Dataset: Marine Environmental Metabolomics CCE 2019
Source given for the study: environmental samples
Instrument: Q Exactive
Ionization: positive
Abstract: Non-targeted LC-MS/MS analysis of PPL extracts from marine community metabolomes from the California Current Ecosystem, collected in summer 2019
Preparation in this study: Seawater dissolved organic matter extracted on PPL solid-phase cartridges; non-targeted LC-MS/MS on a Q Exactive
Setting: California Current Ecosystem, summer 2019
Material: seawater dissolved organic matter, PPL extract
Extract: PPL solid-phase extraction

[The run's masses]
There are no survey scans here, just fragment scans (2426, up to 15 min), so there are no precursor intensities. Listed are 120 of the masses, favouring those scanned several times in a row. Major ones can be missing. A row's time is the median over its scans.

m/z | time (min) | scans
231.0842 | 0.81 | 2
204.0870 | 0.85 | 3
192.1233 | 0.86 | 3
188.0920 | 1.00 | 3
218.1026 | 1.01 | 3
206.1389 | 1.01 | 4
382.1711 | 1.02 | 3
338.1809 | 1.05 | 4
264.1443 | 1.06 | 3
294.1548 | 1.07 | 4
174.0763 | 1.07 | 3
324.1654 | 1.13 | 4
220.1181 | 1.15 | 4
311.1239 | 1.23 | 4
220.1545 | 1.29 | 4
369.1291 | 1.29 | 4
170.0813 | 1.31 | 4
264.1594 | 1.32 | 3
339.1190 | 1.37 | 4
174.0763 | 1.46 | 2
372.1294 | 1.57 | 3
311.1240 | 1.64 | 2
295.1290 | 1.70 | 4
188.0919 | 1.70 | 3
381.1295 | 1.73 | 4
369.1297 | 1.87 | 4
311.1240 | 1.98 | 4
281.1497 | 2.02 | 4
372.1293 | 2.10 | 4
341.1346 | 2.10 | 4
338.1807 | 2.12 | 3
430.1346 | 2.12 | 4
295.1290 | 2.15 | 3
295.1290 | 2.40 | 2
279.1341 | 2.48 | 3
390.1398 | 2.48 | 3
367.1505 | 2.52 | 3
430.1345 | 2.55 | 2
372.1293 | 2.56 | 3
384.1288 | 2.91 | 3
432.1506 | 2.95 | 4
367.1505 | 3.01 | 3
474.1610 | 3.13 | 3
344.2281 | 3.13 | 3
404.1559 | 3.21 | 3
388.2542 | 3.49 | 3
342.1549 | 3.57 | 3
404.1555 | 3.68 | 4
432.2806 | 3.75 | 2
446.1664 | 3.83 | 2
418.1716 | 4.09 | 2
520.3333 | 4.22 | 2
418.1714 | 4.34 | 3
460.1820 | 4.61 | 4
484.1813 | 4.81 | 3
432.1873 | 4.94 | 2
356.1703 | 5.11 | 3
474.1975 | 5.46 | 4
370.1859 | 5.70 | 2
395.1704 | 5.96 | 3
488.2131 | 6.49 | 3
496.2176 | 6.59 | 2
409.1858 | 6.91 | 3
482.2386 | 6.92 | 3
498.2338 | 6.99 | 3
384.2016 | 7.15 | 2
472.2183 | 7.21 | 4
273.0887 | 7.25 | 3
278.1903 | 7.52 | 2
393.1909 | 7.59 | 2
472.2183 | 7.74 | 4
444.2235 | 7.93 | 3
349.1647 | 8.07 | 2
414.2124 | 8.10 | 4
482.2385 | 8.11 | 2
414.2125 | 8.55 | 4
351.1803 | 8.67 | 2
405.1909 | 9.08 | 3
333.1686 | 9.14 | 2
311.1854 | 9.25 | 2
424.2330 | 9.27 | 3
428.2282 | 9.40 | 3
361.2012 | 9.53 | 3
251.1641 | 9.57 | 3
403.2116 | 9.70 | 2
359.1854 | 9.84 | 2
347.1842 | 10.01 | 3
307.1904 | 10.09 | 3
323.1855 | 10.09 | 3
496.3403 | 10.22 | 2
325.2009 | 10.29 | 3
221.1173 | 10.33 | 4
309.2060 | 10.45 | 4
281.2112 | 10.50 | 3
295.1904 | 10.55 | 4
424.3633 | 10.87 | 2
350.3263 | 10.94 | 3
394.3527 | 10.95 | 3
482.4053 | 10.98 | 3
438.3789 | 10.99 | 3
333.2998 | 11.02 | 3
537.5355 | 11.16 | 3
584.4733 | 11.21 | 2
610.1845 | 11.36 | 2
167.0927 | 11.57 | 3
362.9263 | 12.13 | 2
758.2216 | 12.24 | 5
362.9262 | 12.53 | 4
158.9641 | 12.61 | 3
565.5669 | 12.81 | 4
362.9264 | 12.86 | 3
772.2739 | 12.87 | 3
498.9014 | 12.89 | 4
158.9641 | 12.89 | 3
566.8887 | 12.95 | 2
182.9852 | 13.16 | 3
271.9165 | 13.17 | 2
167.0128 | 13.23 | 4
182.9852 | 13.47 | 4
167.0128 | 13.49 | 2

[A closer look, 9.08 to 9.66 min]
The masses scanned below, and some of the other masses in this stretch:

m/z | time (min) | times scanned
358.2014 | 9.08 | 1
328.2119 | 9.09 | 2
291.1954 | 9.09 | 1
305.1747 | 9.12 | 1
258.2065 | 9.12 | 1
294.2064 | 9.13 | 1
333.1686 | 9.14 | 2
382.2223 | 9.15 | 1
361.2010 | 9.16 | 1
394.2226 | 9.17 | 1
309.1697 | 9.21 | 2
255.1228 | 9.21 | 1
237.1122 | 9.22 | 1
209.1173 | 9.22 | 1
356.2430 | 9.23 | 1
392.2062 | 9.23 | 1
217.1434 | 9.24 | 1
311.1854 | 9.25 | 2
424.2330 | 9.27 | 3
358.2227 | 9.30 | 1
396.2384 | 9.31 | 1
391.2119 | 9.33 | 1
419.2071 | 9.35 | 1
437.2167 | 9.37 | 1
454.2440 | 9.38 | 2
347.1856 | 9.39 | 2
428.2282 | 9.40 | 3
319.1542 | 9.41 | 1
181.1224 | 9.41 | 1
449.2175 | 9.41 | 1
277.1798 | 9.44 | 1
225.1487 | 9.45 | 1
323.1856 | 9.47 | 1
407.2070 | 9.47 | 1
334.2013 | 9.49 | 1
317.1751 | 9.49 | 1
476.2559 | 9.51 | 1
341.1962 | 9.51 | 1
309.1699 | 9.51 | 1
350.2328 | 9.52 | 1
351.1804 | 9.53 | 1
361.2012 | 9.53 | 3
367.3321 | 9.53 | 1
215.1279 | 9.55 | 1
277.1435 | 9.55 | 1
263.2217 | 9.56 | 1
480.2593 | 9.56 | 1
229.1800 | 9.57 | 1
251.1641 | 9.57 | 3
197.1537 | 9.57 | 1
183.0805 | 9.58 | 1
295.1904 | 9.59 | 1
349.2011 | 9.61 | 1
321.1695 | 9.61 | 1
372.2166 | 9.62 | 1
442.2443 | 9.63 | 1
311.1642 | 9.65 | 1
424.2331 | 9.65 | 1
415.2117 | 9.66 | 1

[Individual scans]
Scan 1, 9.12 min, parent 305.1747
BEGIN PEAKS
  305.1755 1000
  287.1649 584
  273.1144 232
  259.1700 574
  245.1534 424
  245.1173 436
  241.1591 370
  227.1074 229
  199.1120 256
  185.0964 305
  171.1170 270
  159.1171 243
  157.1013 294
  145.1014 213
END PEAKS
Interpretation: The ion is C18H25O4+. (p = 1.00)

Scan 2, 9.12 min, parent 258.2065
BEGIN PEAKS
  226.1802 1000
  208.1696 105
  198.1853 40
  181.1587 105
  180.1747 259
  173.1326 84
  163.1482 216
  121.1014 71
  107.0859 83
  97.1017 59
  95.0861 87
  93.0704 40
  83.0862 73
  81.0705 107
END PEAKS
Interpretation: Ion C14H28NO3+, likely [M+H]+ of C14H27NO3; structure open. (p = 0.99).
Possible structures for C14H27NO3 [M+H]+ (probability):
COC(=O)CCCCCCCCCCCC(N)=O (in silico) (0.09)
14-amino-14-oxotetradecanoic acid, NC(=O)CCCCCCCCCCCCC(=O)O (in silico) (0.03)
not listed (0.88)

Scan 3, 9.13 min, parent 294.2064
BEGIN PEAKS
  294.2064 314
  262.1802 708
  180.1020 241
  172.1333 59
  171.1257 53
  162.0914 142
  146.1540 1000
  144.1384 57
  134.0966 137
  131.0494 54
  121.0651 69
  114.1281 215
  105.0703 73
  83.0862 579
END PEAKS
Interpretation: Ion C17H28NO3+, likely [M+H]+ of C17H27NO3; structure open. (p = 0.99) Class: Benzene and substituted derivatives.

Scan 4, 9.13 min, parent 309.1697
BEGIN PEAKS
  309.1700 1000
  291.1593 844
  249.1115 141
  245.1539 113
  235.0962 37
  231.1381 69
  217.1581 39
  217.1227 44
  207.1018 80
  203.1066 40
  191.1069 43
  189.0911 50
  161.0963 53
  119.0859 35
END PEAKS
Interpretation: Ion C17H25O5+, likely [M+H]+ of C17H24O5; structure open. (p = 0.98)

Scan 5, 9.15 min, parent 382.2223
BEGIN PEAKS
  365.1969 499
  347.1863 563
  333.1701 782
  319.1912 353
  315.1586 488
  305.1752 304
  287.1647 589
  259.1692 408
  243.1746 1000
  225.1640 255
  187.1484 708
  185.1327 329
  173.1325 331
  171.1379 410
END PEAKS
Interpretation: Ion C20H32NO6+, likely [M+NH4]+ of C20H28O6; structure open. (p = 0.96)

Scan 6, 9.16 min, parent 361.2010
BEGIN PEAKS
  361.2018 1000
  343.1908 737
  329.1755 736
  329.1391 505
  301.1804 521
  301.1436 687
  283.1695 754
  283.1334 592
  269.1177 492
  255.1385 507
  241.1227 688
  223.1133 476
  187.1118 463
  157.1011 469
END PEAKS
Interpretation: The ion is C21H29O5+. (p = 0.99)

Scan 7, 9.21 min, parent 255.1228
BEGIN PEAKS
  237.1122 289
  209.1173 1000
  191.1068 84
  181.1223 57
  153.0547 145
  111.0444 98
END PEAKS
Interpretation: Ion C13H19O5+, likely [M+H]+ of C13H18O5; structure open. (p = 0.96).
Possible structures for C13H18O5 [M+H]+ (probability):
CC(=O)C(CC(=O)O)C1=C(O)CC(C)(C)CC1=O (0.26)
CC1(C)CC(=O)C(=C(O)CCCC(=O)O)C(=O)C1 (0.22)
CC1(C)CC2(C)CC(=O)C1C(C(=O)O)C2C(=O)O (0.09)
not listed (0.43)

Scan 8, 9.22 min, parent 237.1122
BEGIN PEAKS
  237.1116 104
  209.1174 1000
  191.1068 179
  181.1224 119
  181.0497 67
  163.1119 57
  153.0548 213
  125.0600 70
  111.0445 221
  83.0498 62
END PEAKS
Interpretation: Elutes with scan 7, and the two masses fit one molecule, C13H18O5, as [M+H]+ there and [M+H-H2O]+ here. That would make the ion C13H17O4+.

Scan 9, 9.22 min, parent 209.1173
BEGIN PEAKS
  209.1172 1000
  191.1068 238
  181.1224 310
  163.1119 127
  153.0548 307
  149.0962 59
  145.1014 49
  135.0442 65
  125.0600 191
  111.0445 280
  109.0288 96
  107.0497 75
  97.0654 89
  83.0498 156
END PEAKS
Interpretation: The ion is C12H17O3+. (p = 1.00)

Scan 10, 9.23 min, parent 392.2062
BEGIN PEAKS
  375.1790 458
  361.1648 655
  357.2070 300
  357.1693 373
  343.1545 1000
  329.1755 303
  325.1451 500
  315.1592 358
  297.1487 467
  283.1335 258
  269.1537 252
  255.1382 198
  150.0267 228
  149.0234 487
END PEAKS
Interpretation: Ion C21H30NO6+, likely [M+NH4]+ of C21H26O6; structure open. (p = 0.97)

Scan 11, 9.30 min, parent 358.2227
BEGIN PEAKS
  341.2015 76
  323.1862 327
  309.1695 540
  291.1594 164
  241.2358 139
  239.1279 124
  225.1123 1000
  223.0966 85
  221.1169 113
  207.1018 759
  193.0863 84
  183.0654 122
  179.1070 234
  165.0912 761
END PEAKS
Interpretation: Ion C18H32NO6+, likely [M+NH4]+ of C18H28O6; structure open. (p = 0.99)

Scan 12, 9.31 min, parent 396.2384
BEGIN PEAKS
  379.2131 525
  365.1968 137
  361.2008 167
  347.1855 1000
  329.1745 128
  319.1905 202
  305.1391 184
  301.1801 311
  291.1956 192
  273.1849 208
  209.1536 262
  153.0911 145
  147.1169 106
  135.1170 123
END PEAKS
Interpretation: Ion C21H34NO6+, likely [M+NH4]+ of C21H30O6; structure open. (p = 1.00)

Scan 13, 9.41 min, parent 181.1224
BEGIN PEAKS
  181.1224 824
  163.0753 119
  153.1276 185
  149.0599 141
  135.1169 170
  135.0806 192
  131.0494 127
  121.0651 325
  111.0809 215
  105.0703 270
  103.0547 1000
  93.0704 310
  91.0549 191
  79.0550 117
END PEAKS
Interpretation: The ion is C11H17O2+. (p = 0.98)

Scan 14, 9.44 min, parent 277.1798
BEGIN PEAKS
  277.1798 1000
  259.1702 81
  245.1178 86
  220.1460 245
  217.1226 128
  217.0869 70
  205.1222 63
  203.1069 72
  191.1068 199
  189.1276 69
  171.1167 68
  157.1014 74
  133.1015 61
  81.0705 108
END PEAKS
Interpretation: The ion is C17H25O3+. (p = 0.99)

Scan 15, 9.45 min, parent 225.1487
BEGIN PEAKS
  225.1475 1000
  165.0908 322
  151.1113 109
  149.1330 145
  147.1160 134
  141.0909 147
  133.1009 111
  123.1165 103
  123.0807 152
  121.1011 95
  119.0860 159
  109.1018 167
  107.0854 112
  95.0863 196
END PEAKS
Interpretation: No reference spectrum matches. No formula scored well. Small ions: 149.1330 C11H17+, 123.0807 C8H11O+, 119.0860 C9H11+, 109.1018 C8H13+, 95.0863 C7H11+.

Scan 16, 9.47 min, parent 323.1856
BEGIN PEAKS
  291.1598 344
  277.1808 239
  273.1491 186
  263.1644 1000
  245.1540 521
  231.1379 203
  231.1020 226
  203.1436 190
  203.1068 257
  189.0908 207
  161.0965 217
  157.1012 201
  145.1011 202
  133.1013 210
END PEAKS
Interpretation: Ion C18H27O5+, likely [M+H]+ of C18H26O5; structure open. (p = 0.85)

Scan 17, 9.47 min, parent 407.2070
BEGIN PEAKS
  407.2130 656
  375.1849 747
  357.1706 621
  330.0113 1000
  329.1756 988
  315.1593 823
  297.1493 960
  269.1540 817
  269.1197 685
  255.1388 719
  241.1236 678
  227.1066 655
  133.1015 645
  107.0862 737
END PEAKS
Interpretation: Ion C22H31O7+, likely [M+H]+ of C22H30O7; structure open. (p = 0.83)

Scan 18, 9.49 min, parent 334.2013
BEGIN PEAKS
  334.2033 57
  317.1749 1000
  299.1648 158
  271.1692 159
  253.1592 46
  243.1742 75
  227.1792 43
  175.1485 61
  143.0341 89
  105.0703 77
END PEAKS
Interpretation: Ion C19H28NO4+, likely [M+NH4]+ of C19H24O4; structure open.

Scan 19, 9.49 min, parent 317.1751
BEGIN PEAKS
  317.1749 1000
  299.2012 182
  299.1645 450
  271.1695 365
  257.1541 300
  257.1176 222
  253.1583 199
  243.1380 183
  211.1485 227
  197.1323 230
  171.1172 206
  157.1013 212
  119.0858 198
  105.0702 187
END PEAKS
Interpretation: Appears at about the same time as scan 18, and the two masses fit one molecule, C19H24O4, as [M+NH4]+ there and [M+H]+ here. That would make the ion C19H25O4+.

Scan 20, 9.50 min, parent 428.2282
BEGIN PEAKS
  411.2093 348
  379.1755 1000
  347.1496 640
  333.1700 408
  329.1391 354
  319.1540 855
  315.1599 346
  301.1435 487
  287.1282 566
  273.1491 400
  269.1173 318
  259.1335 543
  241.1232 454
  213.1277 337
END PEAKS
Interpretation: Ion C21H34NO8+, likely [M+NH4]+ of C21H30O8; structure open. (p = 0.95)

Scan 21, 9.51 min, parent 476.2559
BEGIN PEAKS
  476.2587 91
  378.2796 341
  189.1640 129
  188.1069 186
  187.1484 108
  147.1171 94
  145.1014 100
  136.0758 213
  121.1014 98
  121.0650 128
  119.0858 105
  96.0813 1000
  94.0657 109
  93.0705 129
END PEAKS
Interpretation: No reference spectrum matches. Candidate ion formulas, none certain: C26H39NO5P+, score 0.33. Mass differences fit H3PO4 to 378.2796. Small ions: 136.0758 C8H10NO+, 121.0650 C8H9O+, 96.0813 C6H10N+, 94.0657 C6H8N+, 93.0705 C7H9+. Often a marker: 136.0758 (tyrosine immonium); isomers are possible.

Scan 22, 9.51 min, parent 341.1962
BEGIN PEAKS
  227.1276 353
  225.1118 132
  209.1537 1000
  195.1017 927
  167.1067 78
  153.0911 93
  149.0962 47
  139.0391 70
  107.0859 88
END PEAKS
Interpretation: Ion C18H29O6+, likely [M+H]+ of C18H28O6; structure open. (p = 0.91)

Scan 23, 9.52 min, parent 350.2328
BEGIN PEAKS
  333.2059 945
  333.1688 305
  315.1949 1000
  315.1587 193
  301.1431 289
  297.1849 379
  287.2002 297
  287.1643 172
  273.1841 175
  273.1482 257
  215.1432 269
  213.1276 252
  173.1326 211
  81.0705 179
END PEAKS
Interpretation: Best ion formula, uncertain: C20H32NO4+. This ion alone may not settle the call.

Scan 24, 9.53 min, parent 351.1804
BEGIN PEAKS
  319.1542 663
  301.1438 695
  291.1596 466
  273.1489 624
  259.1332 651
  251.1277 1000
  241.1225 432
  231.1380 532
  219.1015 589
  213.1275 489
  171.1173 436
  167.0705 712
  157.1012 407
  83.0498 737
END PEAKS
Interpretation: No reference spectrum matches. No formula scored well. Mass differences fit C2H4O2 to 291.1596, C6H12O6 to 171.1173. Small ions: 171.1173 C13H15+, 83.0498 C5H7O+.

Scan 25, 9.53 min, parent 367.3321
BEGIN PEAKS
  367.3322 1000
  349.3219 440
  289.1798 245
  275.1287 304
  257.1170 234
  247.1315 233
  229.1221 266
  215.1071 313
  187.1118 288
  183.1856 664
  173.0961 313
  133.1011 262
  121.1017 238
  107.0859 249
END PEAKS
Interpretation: [M+H]+ of C22H42N2O2, probably 1,13-diazacyclotetracosane-2,14-dione, O=C1CCCCCCCCCCNC(=O)CCCCCCCCCCN1. This scan alone may not settle the call. (p = 0.72).
Possible structures for C22H42N2O2 [M+H]+ (probability):
1,13-diazacyclotetracosane-2,14-dione, O=C1CCCCCCCCCCNC(=O)CCCCCCCCCCN1 (0.72)
not listed (0.28)

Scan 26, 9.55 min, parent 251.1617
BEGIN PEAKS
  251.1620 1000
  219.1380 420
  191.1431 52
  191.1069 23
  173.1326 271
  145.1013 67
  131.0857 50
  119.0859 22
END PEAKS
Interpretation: Ion C13H24NaO3+, likely [M+Na]+ of C13H24O3; structure open. This ion alone may not settle the call. (p = 0.93)

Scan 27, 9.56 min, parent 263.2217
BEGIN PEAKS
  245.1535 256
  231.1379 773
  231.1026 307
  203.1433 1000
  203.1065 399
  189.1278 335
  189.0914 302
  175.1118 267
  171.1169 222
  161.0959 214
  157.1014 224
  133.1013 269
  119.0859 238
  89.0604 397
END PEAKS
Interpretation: The ion is C14H31O4+. This scan alone may not settle the call. Much of the strong signal is not assigned to this ion.

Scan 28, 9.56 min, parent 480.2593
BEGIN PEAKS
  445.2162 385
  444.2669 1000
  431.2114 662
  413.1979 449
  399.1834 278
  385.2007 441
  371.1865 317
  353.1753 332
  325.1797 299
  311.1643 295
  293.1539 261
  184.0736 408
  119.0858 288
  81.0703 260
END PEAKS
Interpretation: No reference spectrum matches. No formula scored well. Small ions: 119.0858 C9H11+, 81.0703 C6H9+.

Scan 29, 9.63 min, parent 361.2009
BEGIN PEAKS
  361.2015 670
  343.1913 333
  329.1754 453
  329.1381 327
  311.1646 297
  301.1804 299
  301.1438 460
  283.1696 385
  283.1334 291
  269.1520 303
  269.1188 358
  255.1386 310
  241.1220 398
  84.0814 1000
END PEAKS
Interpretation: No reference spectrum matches. No formula scored well. Mass differences fit H2O to 343.1913, CH4O to 329.1754, C2H4O2 to 301.1804. Small ions: 84.0814 C5H10N+. Often a marker: 84.0814 (lysine or pipecolate immonium); isomers are possible.

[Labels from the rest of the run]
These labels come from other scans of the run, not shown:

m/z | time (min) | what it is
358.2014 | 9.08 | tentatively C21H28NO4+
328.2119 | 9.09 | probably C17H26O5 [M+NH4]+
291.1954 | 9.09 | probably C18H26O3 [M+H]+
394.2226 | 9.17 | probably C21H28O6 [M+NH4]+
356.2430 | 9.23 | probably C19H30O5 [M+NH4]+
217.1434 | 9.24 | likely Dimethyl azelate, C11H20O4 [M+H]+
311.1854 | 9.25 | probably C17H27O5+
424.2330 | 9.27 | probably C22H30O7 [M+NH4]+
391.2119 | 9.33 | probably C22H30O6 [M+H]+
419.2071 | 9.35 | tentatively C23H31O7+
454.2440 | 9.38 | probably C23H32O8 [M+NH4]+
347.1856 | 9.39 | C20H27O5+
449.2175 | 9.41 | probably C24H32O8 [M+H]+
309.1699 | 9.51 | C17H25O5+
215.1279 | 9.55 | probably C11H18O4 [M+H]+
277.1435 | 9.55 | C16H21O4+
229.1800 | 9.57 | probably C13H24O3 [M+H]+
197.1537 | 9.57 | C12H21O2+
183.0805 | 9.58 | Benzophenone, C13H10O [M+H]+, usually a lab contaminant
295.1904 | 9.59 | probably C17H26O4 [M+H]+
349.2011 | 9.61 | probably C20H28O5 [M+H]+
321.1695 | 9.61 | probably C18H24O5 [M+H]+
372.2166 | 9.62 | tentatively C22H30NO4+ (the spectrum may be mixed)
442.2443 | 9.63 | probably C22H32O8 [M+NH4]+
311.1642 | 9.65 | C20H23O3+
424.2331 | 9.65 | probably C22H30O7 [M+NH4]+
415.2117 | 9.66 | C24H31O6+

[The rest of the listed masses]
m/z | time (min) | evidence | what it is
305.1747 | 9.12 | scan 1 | C18H25O4+
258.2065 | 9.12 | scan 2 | probably C14H27NO3 [M+H]+
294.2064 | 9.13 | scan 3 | probably C17H27NO3 [M+H]+
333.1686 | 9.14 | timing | probably [M+Na]+ of the molecule that gives 328.2119 (C17H26O5)
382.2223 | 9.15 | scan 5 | probably C20H28O6 [M+NH4]+
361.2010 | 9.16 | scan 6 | C21H29O5+
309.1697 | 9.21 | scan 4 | probably C17H24O5 [M+H]+
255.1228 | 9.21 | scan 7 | probably C13H18O5 [M+H]+
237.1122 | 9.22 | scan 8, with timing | probably [M+H-H2O]+ of the molecule that gives 255.1228 (C13H18O5)
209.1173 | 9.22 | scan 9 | C12H17O3+
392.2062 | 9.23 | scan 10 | probably C21H26O6 [M+NH4]+
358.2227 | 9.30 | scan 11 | probably C18H28O6 [M+NH4]+
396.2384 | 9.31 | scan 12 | probably C21H30O6 [M+NH4]+
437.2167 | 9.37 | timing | probably [M+H]+ of the molecule that gives 454.2440 (C23H32O8)
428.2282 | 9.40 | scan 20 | probably C21H30O8 [M+NH4]+
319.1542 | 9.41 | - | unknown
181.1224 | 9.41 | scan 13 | C11H17O2+
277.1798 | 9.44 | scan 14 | C17H25O3+
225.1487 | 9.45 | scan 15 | unknown
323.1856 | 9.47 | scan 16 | probably C18H26O5 [M+H]+
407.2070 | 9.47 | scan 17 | probably C22H30O7 [M+H]+
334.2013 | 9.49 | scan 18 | probably C19H24O4 [M+NH4]+
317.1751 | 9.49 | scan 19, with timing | probably [M+H]+ of the molecule that gives 334.2013 (C19H24O4)
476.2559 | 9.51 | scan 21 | unknown
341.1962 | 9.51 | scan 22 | probably C18H28O6 [M+H]+
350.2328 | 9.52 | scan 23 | tentatively C20H32NO4+
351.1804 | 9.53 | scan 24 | unknown
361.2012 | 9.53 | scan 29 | unknown
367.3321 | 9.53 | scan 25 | likely 1,13-diazacyclotetracosane-2,14-dione, C22H42N2O2 [M+H]+, usually a lab contaminant
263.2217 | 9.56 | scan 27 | probably C14H31O4+ (the spectrum may be mixed)
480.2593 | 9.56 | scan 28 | unknown
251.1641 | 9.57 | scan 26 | probably C13H24O3 [M+Na]+

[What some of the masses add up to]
- At 9.09 min, 2 masses probably come from one molecule, C17H26O5: 328.2119 [M+NH4]+ and 333.1686 [M+Na]+.
- At 9.21 min, 2 masses probably come from one molecule, C13H18O5: 255.1228 [M+H]+ and 237.1122 [M+H-H2O]+.
- At 9.38 min, 2 masses probably come from one molecule, C23H32O8: 454.2440 [M+NH4]+ and 437.2167 [M+H]+.
- At 9.49 min, 2 masses probably come from one molecule, C19H24O4: 334.2013 [M+NH4]+ and 317.1751 [M+H]+.